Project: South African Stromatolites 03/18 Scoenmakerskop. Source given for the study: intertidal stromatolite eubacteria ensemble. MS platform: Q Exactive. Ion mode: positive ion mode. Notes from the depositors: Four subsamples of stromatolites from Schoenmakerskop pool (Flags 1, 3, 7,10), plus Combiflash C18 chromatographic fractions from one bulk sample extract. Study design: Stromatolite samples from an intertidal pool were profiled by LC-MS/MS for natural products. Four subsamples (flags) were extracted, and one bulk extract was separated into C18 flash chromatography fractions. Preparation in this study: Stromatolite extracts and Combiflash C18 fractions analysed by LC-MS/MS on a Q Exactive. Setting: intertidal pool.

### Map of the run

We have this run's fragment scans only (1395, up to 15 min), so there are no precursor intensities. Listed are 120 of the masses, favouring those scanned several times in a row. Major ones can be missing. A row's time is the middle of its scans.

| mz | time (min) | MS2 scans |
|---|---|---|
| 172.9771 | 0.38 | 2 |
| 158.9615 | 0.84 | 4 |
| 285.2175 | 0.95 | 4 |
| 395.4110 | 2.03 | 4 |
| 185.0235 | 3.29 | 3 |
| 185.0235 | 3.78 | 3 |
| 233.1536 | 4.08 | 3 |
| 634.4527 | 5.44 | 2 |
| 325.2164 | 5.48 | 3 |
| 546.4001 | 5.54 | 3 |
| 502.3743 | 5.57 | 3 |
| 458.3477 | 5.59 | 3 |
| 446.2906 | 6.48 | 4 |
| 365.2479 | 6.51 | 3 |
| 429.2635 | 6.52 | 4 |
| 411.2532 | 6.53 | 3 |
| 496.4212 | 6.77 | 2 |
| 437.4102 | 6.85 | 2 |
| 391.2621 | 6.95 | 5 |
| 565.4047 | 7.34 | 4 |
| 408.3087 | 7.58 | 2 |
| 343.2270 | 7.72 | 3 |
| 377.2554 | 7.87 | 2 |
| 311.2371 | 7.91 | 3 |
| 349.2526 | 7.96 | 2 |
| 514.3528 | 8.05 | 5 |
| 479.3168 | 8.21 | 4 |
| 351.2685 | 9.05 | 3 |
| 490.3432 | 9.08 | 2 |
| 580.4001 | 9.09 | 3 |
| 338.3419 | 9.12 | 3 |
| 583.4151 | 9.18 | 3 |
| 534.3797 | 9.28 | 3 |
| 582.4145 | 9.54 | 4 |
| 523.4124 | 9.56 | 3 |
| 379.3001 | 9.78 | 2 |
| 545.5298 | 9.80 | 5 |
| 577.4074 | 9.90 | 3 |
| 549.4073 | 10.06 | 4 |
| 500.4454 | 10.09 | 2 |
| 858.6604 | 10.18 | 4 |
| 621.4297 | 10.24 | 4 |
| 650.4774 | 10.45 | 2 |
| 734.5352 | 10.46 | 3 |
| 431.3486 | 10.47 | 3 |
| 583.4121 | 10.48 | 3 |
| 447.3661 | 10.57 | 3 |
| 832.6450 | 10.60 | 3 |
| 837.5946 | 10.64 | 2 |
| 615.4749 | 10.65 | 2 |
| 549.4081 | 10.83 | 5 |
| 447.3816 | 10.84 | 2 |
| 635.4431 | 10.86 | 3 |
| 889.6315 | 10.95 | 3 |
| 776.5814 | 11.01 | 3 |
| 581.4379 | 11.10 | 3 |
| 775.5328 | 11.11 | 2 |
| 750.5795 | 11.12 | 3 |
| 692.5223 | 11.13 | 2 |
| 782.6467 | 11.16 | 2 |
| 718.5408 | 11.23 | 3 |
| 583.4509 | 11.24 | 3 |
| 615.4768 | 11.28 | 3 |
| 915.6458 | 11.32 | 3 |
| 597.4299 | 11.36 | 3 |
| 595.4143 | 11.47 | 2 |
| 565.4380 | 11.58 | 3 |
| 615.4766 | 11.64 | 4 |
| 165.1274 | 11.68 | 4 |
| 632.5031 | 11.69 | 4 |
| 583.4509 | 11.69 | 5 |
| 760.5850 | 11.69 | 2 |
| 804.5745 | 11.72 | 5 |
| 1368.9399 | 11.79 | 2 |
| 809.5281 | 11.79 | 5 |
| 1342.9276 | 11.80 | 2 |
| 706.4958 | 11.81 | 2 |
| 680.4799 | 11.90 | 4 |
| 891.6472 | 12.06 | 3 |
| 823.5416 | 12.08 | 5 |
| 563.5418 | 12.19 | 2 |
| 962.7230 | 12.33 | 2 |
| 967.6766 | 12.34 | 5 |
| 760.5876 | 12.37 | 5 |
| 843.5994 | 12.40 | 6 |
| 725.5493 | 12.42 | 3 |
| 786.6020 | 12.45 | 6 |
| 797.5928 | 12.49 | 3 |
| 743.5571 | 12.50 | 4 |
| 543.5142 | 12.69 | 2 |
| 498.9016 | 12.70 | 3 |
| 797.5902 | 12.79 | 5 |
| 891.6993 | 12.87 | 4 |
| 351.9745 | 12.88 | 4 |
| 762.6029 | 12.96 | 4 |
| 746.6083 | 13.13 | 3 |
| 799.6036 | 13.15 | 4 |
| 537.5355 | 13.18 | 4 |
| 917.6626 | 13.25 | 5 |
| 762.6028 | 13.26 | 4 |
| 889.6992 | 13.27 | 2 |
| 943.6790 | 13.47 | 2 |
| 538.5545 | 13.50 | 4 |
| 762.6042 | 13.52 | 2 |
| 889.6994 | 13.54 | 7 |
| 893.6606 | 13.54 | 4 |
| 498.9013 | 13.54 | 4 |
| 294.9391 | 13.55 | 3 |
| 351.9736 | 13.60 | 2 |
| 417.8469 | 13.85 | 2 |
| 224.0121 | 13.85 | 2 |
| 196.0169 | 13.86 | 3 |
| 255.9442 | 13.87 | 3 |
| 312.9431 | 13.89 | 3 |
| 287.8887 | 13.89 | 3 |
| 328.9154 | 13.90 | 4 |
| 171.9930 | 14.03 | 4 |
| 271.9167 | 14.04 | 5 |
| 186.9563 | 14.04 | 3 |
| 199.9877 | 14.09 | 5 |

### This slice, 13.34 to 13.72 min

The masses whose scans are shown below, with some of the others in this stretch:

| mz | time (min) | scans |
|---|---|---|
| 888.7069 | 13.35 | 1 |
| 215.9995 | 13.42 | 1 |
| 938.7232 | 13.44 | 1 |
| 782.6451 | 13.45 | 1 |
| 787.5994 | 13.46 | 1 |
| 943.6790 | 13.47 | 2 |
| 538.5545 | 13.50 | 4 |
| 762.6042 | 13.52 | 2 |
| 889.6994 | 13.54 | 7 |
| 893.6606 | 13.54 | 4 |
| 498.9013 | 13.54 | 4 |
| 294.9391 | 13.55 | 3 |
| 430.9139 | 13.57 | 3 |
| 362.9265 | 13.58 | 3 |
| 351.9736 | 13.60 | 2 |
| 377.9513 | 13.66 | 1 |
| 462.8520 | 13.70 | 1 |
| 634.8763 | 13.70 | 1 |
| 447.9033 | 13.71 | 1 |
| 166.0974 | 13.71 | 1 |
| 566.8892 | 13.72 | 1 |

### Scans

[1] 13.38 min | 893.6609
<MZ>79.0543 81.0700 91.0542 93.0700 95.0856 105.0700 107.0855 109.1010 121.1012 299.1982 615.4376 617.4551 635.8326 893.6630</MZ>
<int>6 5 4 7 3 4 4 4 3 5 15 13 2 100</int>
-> Best ion formula, uncertain: C57H90NaO6+.
Peak formulas, by exact mass: 893.6630 C57H90NaO6+ (precursor); 615.4376 C39H60NaO4+; 299.1982 C18H28NaO2+; 109.1010 C8H13+; 107.0855 C8H11+; 105.0700 C8H9+; 95.0856 C7H11+; 93.0700 C7H9+; 91.0542 C7H7+; 81.0700 C6H9+; 79.0543 C6H7+

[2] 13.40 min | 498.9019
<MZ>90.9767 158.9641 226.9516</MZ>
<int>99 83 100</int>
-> Reads as salt cluster ion.

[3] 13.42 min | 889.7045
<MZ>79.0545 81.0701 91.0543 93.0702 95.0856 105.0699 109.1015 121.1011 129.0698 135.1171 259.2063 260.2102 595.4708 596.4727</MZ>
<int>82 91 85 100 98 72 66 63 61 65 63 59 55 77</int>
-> Fragments with one fitting formula: 135.1171 C10H15+, 129.0698 C10H9+, 109.1015 C8H13+, 105.0699 C8H9+, 95.0856 C7H11+, 93.0702 C7H9+, 91.0543 C7H7+, 81.0701 C6H9+, 79.0545 C6H7+.

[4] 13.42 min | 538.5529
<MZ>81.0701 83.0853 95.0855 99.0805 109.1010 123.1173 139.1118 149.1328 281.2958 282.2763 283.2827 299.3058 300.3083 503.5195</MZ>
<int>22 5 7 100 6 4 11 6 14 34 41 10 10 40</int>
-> Fragments with one fitting formula: 149.1328 C11H17+, 139.1118 C9H15O+, 109.1010 C8H13+, 99.0805 C6H11O+, 95.0855 C7H11+, 81.0701 C6H9+.

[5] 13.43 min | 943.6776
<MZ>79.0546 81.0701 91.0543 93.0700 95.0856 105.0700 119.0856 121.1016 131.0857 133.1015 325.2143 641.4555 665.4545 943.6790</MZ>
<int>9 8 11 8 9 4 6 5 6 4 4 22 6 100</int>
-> Best ion formula, uncertain: C61H92NaO6+.
Peak formulas, by exact mass: 943.6790 C61H92NaO6+ (precursor); 325.2143 C20H30NaO2+; 131.0857 C10H11+; 119.0856 C9H11+; 105.0700 C8H9+; 95.0856 C7H11+; 93.0700 C7H9+; 91.0543 C7H7+; 81.0701 C6H9+; 79.0546 C6H7+

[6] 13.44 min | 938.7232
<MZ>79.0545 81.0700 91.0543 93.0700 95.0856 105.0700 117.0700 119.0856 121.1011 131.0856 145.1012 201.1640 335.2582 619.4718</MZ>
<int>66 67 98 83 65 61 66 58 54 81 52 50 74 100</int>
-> Level 3: TG 58:13 | C61H92O6 | [M+NH4]+.
Peak formulas, by exact mass: 619.4718 C41H63O4+; 335.2582 C21H35O3+; 201.1640 C15H21+; 145.1012 C11H13+; 131.0856 C10H11+; 119.0856 C9H11+; 117.0700 C9H9+; 105.0700 C8H9+; 95.0856 C7H11+; 93.0700 C7H9+; 91.0543 C7H7+; 81.0700 C6H9+; 79.0545 C6H7+

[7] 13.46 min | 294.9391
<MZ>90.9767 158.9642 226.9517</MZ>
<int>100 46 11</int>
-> Reads as salt cluster ion.

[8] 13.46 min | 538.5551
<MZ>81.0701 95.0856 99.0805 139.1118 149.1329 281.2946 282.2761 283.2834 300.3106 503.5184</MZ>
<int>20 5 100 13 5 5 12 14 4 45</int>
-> Mass differences fit H2O + NH3 to 503.5184. Fragments with one fitting formula: 149.1329 C11H17+, 139.1118 C9H15O+, 99.0805 C6H11O+, 81.0701 C6H9+. Formula candidates: C35H72NO2+, score 0.42.

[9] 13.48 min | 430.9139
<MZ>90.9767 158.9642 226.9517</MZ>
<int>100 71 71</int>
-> Reads as salt cluster ion.

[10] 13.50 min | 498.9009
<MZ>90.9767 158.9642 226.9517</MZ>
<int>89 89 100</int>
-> Reads as salt cluster ion.

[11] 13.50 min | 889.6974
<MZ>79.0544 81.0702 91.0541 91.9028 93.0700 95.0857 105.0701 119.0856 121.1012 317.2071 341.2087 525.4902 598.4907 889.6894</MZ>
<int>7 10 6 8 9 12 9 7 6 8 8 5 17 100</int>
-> Fragments with one fitting formula: 119.0856 C9H11+, 105.0701 C8H9+, 95.0857 C7H11+, 93.0700 C7H9+, 91.0541 C7H7+, 81.0702 C6H9+, 79.0544 C6H7+.

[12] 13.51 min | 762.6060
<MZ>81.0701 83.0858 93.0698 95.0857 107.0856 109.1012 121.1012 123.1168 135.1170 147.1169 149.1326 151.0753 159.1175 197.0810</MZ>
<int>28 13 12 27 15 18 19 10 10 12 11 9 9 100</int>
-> Likely formula C49H76O5 ([M+NH4]+, ion C49H80NO5+). Likely class: Prenol lipids.
Peak formulas, by exact mass: 197.0810 C10H13O4+; 159.1175 C12H15+; 151.0753 C9H11O2+; 149.1326 C11H17+; 147.1169 C11H15+; 135.1170 C10H15+; 123.1168 C9H15+; 109.1012 C8H13+; 107.0856 C8H11+; 95.0857 C7H11+; 93.0698 C7H9+; 83.0858 C6H11+; 81.0701 C6H9+

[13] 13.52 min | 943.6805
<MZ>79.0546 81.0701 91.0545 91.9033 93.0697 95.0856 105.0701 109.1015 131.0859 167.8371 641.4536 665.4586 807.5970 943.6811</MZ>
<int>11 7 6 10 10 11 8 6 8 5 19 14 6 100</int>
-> Elutes with scan 6, and together they fit one molecule, C61H92O6, as [M+NH4]+ there and [M+Na]+ here. The ion is then C61H92NaO6+.
Peak formulas, by exact mass: 943.6811 C61H92NaO6+ (precursor); 665.4586 C45H61O4+; 641.4536 C41H62NaO4+; 131.0859 C10H11+; 109.1015 C8H13+; 105.0701 C8H9+; 95.0856 C7H11+; 93.0697 C7H9+; 91.0545 C7H7+; 81.0701 C6H9+; 79.0546 C6H7+

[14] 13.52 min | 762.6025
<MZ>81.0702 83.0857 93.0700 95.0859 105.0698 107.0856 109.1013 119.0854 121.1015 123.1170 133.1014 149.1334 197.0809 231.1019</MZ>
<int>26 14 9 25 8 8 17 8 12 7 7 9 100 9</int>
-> Likely formula C49H76O5 ([M+NH4]+, ion C49H80NO5+). Likely class: Prenol lipids.
Peak formulas, by exact mass: 231.1019 C14H15O3+; 197.0809 C10H13O4+; 149.1334 C11H17+; 123.1170 C9H15+; 119.0854 C9H11+; 109.1013 C8H13+; 107.0856 C8H11+; 105.0698 C8H9+; 95.0859 C7H11+; 93.0700 C7H9+; 83.0857 C6H11+; 81.0702 C6H9+

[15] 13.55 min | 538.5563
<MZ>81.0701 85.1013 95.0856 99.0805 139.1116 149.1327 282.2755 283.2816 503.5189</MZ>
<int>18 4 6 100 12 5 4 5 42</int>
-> Formula only (level 4): C35H71NO2, [M+H]+.
Peak formulas, by exact mass: 503.5189 C35H67O+ (H2O + NH3 lost); 149.1327 C11H17+; 139.1116 C9H15O+; 99.0805 C6H11O+; 95.0856 C7H11+; 85.1013 C6H13+; 81.0701 C6H9+

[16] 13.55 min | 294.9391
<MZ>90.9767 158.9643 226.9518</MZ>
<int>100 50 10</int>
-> Reads as salt cluster ion.

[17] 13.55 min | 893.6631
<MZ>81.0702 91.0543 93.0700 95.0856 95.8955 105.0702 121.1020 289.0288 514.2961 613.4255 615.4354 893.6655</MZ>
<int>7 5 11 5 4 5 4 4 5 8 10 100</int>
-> Best ion formula, uncertain: C57H90NaO6+.
Peak formulas, by exact mass: 893.6655 C57H90NaO6+ (precursor); 105.0702 C8H9+; 95.0856 C7H11+; 93.0700 C7H9+; 91.0543 C7H7+; 81.0702 C6H9+

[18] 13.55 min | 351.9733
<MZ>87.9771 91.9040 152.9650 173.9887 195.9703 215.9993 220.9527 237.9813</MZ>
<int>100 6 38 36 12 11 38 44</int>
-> Reads as inorganic or metal-containing ion.

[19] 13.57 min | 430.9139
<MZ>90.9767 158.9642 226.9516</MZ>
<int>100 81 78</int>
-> Reads as salt cluster ion.

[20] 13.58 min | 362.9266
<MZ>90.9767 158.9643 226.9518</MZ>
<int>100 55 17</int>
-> Reads as salt cluster ion.

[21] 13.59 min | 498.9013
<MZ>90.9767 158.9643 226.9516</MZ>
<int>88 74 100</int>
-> Reads as salt cluster ion.

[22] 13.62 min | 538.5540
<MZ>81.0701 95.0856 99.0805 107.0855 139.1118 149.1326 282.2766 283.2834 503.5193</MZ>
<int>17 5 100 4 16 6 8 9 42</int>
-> Formula candidates: C35H72NO2+, score 0.54. If C35H72NO2+: fragments: 503.5193 C35H67O+, 149.1326 C11H17+, 139.1118 C9H15O+, 107.0855 C8H11+, 99.0805 C6H11O+, 95.0856 C7H11+, 81.0701 C6H9+.

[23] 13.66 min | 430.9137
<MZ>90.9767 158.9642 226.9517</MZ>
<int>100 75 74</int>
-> Reads as salt cluster ion.

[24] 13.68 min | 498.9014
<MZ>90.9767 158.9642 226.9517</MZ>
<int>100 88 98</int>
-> Reads as salt cluster ion.

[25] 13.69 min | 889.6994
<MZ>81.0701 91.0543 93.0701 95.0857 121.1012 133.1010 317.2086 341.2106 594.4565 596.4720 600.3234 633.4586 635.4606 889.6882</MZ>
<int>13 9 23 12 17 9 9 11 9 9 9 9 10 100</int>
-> Fragments with one fitting formula: 95.0857 C7H11+, 93.0701 C7H9+, 91.0543 C7H7+, 81.0701 C6H9+.

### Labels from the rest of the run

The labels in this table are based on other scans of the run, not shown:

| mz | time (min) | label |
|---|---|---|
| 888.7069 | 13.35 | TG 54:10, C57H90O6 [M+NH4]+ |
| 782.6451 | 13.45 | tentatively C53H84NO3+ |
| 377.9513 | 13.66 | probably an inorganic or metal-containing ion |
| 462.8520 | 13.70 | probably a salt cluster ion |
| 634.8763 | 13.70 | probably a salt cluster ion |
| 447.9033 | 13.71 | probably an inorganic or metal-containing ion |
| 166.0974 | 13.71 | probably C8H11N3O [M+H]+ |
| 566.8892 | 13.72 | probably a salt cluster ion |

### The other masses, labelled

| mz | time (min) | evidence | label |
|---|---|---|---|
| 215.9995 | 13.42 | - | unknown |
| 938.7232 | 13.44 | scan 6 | TG 58:13, C61H92O6 [M+NH4]+ |
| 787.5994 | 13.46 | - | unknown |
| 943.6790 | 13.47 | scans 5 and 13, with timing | probably [M+Na]+ of the molecule that gives 938.7232 (TG 58:13) |
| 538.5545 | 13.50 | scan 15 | probably C35H71NO2 [M+H]+ |
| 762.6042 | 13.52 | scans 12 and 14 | probably C49H76O5 [M+NH4]+ |
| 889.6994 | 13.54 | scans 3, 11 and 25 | unknown |
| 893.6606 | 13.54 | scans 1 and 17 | tentatively C57H90NaO6+ |
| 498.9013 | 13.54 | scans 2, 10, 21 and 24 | probably a salt cluster ion |
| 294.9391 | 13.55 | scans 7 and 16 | probably a salt cluster ion |
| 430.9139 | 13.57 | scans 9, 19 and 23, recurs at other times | probably a salt cluster ion (perhaps background, or a peak's tail) |
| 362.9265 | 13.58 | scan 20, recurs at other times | probably a salt cluster ion (perhaps background, or a peak's tail) |
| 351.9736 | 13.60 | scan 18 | probably an inorganic or metal-containing ion |

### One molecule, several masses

- At 13.44 min, 2 masses probably come from one molecule, TG 58:13 (C61H92O6): 938.7232 [M+NH4]+ and 943.6790 [M+Na]+.